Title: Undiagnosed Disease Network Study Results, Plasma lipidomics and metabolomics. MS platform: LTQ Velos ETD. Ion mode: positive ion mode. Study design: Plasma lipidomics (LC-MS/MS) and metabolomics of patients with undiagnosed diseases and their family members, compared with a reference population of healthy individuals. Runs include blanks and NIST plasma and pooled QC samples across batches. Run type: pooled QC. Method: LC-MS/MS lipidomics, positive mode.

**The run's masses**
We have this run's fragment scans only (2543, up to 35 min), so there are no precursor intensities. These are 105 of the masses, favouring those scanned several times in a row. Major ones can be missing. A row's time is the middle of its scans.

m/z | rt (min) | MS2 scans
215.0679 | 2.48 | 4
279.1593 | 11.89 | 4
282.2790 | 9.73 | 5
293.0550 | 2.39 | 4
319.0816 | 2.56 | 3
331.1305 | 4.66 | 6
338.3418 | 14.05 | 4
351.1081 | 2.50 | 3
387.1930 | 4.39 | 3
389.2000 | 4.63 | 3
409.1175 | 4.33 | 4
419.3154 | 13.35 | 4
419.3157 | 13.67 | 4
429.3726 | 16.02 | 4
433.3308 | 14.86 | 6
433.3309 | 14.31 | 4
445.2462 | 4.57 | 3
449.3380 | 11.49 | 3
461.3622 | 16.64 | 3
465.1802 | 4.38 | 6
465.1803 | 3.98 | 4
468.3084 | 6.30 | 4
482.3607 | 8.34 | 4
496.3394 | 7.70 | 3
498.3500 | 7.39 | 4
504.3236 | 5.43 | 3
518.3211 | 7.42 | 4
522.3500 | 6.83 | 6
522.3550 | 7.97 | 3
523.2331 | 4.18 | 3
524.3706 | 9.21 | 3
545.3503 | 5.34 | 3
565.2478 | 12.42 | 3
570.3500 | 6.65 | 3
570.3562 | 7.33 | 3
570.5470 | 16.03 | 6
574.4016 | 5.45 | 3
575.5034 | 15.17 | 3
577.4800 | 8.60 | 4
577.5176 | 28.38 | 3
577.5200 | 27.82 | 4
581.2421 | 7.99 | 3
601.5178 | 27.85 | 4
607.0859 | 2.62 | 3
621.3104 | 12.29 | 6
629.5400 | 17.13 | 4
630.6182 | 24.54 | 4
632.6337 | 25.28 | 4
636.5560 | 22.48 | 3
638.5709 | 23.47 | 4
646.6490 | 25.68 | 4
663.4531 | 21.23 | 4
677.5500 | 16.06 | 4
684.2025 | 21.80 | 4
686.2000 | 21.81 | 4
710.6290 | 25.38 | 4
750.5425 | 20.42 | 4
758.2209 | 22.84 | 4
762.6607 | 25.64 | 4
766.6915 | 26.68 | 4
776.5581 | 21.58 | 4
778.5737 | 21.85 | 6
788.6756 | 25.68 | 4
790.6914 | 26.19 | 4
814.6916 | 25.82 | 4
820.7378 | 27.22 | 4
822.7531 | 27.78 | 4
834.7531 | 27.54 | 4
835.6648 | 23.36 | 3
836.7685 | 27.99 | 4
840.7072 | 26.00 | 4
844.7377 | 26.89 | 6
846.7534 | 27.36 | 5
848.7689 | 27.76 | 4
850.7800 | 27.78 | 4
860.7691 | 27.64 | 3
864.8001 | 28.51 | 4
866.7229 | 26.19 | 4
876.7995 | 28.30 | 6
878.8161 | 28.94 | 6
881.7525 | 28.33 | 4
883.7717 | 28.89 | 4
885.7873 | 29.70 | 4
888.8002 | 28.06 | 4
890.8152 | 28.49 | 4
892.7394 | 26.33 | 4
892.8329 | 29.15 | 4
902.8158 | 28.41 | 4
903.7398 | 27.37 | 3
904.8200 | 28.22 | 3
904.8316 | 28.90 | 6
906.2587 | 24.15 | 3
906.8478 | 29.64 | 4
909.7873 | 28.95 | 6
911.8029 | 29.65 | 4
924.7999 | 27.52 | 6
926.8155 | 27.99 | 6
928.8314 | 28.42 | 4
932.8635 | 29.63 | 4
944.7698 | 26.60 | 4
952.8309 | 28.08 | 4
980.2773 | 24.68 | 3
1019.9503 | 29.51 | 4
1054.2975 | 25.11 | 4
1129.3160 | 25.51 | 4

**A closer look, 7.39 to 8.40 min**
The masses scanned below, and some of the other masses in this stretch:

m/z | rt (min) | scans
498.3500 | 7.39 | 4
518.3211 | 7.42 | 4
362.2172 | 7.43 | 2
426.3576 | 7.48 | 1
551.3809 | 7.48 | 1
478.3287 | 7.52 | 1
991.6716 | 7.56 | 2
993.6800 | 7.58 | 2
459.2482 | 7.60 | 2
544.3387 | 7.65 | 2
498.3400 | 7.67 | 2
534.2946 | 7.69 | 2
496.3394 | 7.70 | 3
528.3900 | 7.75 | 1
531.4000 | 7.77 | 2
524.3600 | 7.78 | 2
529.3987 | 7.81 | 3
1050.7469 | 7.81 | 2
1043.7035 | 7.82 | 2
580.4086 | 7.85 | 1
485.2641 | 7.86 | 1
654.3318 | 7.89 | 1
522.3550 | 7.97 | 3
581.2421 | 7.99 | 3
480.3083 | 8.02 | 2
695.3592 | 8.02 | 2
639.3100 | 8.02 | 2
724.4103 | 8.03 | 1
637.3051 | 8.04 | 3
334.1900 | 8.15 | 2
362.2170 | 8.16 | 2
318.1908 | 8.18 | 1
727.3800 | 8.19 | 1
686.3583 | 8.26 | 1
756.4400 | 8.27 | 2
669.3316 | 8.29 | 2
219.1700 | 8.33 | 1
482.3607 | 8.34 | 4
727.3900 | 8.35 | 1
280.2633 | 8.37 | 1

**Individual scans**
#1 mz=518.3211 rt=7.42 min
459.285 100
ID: A weak lead: LPC 16:0, C24H50NO7P, [M+Na]+. This scan alone may not settle the call. Estimated probability 0.59.

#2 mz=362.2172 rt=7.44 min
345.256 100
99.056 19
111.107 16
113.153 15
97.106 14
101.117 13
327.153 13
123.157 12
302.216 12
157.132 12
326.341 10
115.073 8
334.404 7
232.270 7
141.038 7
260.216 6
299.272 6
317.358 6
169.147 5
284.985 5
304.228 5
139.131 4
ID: The ion is C17H32NO7+. This scan alone may not settle the call.

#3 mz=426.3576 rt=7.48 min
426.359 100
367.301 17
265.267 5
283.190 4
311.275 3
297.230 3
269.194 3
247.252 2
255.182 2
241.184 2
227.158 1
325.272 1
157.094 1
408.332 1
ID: The ion is C25H48NO4+. This scan alone may not settle the call.

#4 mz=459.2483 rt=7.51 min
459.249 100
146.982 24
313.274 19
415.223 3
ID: [M+Na]+ of C21H41O7P; a weak lead is C=COP(=O)(O)OCC(O)COC(=O)CCCCCCCCCCCCCCC or something close to it. Estimated probability 0.51. Likely class: Glycerophospholipids.
Peak formulas, by exact mass: 146.982: C2H5NaO4P+ | 313.274: C19H37O3+ | 415.223: C19H37NaO6P+ (loss of C2H4O) | 459.249: C21H41NaO7P+ (precursor)
Structure candidates for C21H41O7P [M+Na]+, most likely first: C=COP(=O)(O)OCC(O)COC(=O)CCCCCCCCCCCCCCC, p=0.25 | CCCCCCCCCCCCCCCC(=O)OCC(O)COP1(=O)OCCO1 (in silico), p=0.10 | other, p=0.65

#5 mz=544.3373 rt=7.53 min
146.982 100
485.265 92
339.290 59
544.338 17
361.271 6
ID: Likely formula C26H52NO7P ([M+Na]+, ion C26H52NNaO7P+). Estimated probability 0.99. Likely class: Glycerophospholipids.
Peak formulas, by exact mass: 146.982: C2H5NaO4P+ | 339.290: C21H39O3+ | 361.271: C21H38NaO3+ | 485.265: C23H43NaO7P+ (loss of C3H9N) | 544.338: C26H52NNaO7P+ (precursor)

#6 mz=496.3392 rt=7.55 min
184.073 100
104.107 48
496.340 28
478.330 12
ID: lysophosphatidylcholine; LPC 16:0; C24H50NO7P; [M+H]+.
Peak formulas, by exact mass: 104.107: C5H14NO+ | 184.073: C5H15NO4P+ | 478.330: C24H49NO6P+ (loss of H2O) | 496.340: C24H51NO7P+ (precursor)

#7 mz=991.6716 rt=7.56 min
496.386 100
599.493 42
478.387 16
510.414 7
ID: The ion is C48H101N2O14P2+. This scan alone may not settle the call. Estimated probability 0.95.
Peak formulas, by exact mass: 496.386: C25H54NO8+ | 510.414: C30H56NO5+

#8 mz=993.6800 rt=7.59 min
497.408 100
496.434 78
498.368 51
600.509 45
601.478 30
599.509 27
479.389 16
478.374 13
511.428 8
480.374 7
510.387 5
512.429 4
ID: Ion formula probably C48H101N2O14P2+. What was isolated is the M+2 isotope of that ion. Estimated probability 0.59.

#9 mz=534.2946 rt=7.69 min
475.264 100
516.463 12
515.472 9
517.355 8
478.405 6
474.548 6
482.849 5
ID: Appears at about the same time as scan 6, and the two masses fit one molecule, C24H50NO7P, as [M+H]+ there and [M+K]+ here. The ion is then C24H50KNO7P+.

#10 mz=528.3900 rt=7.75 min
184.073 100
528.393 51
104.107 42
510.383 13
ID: By mass alone: 104.107 C5H14NO+. Commonly read as 104.107 (choline), though other structures fit. Candidate ion formulas, none certain: C28H55N3O4P+ 0.08. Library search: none.

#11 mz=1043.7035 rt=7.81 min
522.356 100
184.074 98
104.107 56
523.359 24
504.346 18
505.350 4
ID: The ion is C52H105N2O14P2+. Estimated probability 0.99. Likely class: Glycerophospholipids.
Peak formulas, by exact mass: 104.107: C5H14NO+ | 184.074: C5H15NO4P+

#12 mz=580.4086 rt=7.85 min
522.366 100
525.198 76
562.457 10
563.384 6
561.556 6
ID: Ion formula probably C28H59N3O7P+. This scan alone may not settle the call. Estimated probability 0.72.
Peak formulas, by exact mass: 522.366: C25H53N3O6P+ (loss of C3H6O) | 563.384: C28H56N2O7P+ (loss of NH3)

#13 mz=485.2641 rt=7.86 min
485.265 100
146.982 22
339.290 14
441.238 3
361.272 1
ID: Likely formula C23H43O7P ([M+Na]+, ion C23H43NaO7P+). Estimated probability 0.95.
Peak formulas, by exact mass: 146.982: C2H5NaO4P+ | 339.290: C21H39O3+ | 361.272: C21H38NaO3+ | 485.265: C23H43NaO7P+ (precursor)
Structure candidates for C23H43O7P [M+Na]+, most likely first: CCCCCCCCC=CCCCCCCCC(=O)OCC(O)COP1(=O)OCCO1 (in silico), p=0.17 | C=COP(=O)(O)OCC(O)COC(=O)CCCCCCCC=CCCCCCCCC (in silico), p=0.03 | other, p=0.80

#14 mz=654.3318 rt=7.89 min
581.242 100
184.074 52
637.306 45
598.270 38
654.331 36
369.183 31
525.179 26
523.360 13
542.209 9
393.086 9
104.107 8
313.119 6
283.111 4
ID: Ion formula probably C33H54NO8P2+. This scan alone may not settle the call. Estimated probability 0.71.
Peak formulas, by exact mass: 184.074: C5H15NO4P+ | 283.111: C14H20O4P+ | 313.119: C15H22O5P+ | 369.183: C19H30O5P+ | 393.086: C15H23O8P2+ | 525.179: C25H35O8P2+ | 542.209: C25H38NO8P2+ | 581.242: C29H43O8P2+ (loss of C4H11N) | 598.270: C29H46NO8P2+ (loss of C4H8) | 637.306: C33H51O8P2+ (loss of NH3) | 654.331: C33H54NO8P2+ (precursor)

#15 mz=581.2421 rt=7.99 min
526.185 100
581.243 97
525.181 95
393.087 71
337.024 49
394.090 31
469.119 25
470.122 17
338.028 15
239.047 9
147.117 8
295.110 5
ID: Neutral losses: C4H8 to 525.181. By mass alone: 147.117 C11H15+. Formula: undetermined. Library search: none.

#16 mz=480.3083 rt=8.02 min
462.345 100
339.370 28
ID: Ion formula probably C23H47NO7P+. Much of the strong signal is not assigned to this ion.

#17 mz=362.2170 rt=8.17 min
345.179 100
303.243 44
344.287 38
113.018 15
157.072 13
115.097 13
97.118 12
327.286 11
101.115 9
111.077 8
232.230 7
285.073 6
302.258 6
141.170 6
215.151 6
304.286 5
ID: The ion is C17H32NO7+. This scan alone may not settle the call.

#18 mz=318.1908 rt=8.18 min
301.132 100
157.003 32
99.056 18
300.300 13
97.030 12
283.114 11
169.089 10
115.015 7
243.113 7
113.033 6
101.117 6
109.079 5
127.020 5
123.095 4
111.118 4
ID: The ion is C15H28NO6+. This scan alone may not settle the call. Much of the strong signal is not assigned to this ion.

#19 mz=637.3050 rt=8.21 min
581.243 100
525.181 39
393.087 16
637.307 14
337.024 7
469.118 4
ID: Ion formula probably C33H51O8P2+. This ion alone may not settle the call. Estimated probability 0.68.
Peak formulas, by exact mass: 337.024: C11H15O8P2+ | 393.087: C15H23O8P2+ | 469.118: C21H27O8P2+ | 525.181: C25H35O8P2+ | 581.243: C29H43O8P2+ (loss of C4H8) | 637.307: C33H51O8P2+ (precursor)

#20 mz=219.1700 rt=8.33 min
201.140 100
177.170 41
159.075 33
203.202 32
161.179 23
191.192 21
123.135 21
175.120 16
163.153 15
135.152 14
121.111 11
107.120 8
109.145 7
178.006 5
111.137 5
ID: Ion formula probably C10H23N2O3+. This scan alone may not settle the call. Much of the strong signal is not assigned to this ion.

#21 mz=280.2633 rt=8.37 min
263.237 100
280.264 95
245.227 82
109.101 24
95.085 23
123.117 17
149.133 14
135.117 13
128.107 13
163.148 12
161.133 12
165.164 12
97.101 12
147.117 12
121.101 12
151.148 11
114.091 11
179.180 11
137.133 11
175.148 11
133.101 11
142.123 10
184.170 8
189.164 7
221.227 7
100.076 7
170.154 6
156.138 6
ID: A weak lead: FA 18:2 amide, C18H33NO, [M+H]+. Estimated probability 0.55.
Peak formulas, by exact mass: 95.085: C7H11+ | 97.101: C7H13+ | 100.076: C5H10NO+ | 109.101: C8H13+ | 114.091: C6H12NO+ | 121.101: C9H13+ | 123.117: C9H15+ | 128.107: C7H14NO+ | 133.101: C10H13+ | 135.117: C10H15+ | 137.133: C10H17+ | 142.123: C8H16NO+ | 147.117: C11H15+ | 149.133: C11H17+ | 151.148: C11H19+ | 156.138: C9H18NO+ | 163.148: C12H19+ | 165.164: C12H21+ | 170.154: C10H20NO+ | 179.180: C13H23+ | 184.170: C11H22NO+ (loss of C7H12) | 221.227: C16H29+ (loss of C2H5NO) | 245.227: C18H29+ (loss of H2O + NH3) | 263.237: C18H31O+ (loss of NH3) | 280.264: C18H34NO+ (precursor)

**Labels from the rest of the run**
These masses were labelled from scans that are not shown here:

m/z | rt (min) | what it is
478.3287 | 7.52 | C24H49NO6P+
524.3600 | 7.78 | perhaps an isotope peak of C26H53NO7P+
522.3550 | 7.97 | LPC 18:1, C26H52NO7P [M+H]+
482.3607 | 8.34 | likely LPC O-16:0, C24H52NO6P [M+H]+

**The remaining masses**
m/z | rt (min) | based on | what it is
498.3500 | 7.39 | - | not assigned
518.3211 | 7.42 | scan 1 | tentatively LPC 16:0, C24H50NO7P [M+Na]+
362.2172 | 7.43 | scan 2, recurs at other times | probably C17H32NO7+ (perhaps background, or a peak's tail)
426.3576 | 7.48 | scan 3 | probably C25H48NO4+
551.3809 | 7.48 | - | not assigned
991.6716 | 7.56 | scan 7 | probably C48H101N2O14P2+
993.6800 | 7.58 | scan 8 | perhaps an isotope peak of C48H101N2O14P2+
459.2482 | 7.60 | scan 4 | tentatively C=COP(=O)(O)OCC(O)COC(=O)CCCCCCCCCCCCCCC or an isomer, C21H41O7P [M+Na]+
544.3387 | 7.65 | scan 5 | probably C26H52NO7P [M+Na]+
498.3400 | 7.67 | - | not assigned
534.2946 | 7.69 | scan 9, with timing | probably [M+K]+ of the molecule that gives 496.3394 (LPC 16:0)
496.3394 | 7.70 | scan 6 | LPC 16:0, C24H50NO7P [M+H]+
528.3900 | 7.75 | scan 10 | not assigned
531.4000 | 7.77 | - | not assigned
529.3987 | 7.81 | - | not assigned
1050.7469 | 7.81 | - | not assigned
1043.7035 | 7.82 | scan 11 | C52H105N2O14P2+
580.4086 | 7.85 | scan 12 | tentatively C28H59N3O7P+
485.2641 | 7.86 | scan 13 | probably C23H43O7P [M+Na]+
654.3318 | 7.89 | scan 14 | tentatively C33H54NO8P2+
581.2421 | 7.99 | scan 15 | not assigned
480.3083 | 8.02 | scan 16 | tentatively C23H47NO7P+ (the spectrum may be mixed)
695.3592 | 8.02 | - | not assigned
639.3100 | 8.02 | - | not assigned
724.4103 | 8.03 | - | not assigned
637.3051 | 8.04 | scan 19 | tentatively C33H51O8P2+
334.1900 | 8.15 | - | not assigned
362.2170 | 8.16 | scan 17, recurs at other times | probably C17H32NO7+ (perhaps background, or a peak's tail)
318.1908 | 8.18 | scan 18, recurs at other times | probably C15H28NO6+ (the spectrum may be mixed) (perhaps background, or a peak's tail)
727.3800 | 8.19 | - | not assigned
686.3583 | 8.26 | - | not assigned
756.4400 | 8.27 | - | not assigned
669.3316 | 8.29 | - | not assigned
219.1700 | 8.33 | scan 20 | tentatively C10H23N2O3+ (the spectrum may be mixed)
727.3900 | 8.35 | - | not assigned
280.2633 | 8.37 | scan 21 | tentatively FA 18:2 amide, C18H33NO [M+H]+

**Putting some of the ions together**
- At 7.70 min, 2 masses probably come from one molecule, LPC 16:0 (C24H50NO7P): 496.3394 [M+H]+ and 534.2946 [M+K]+.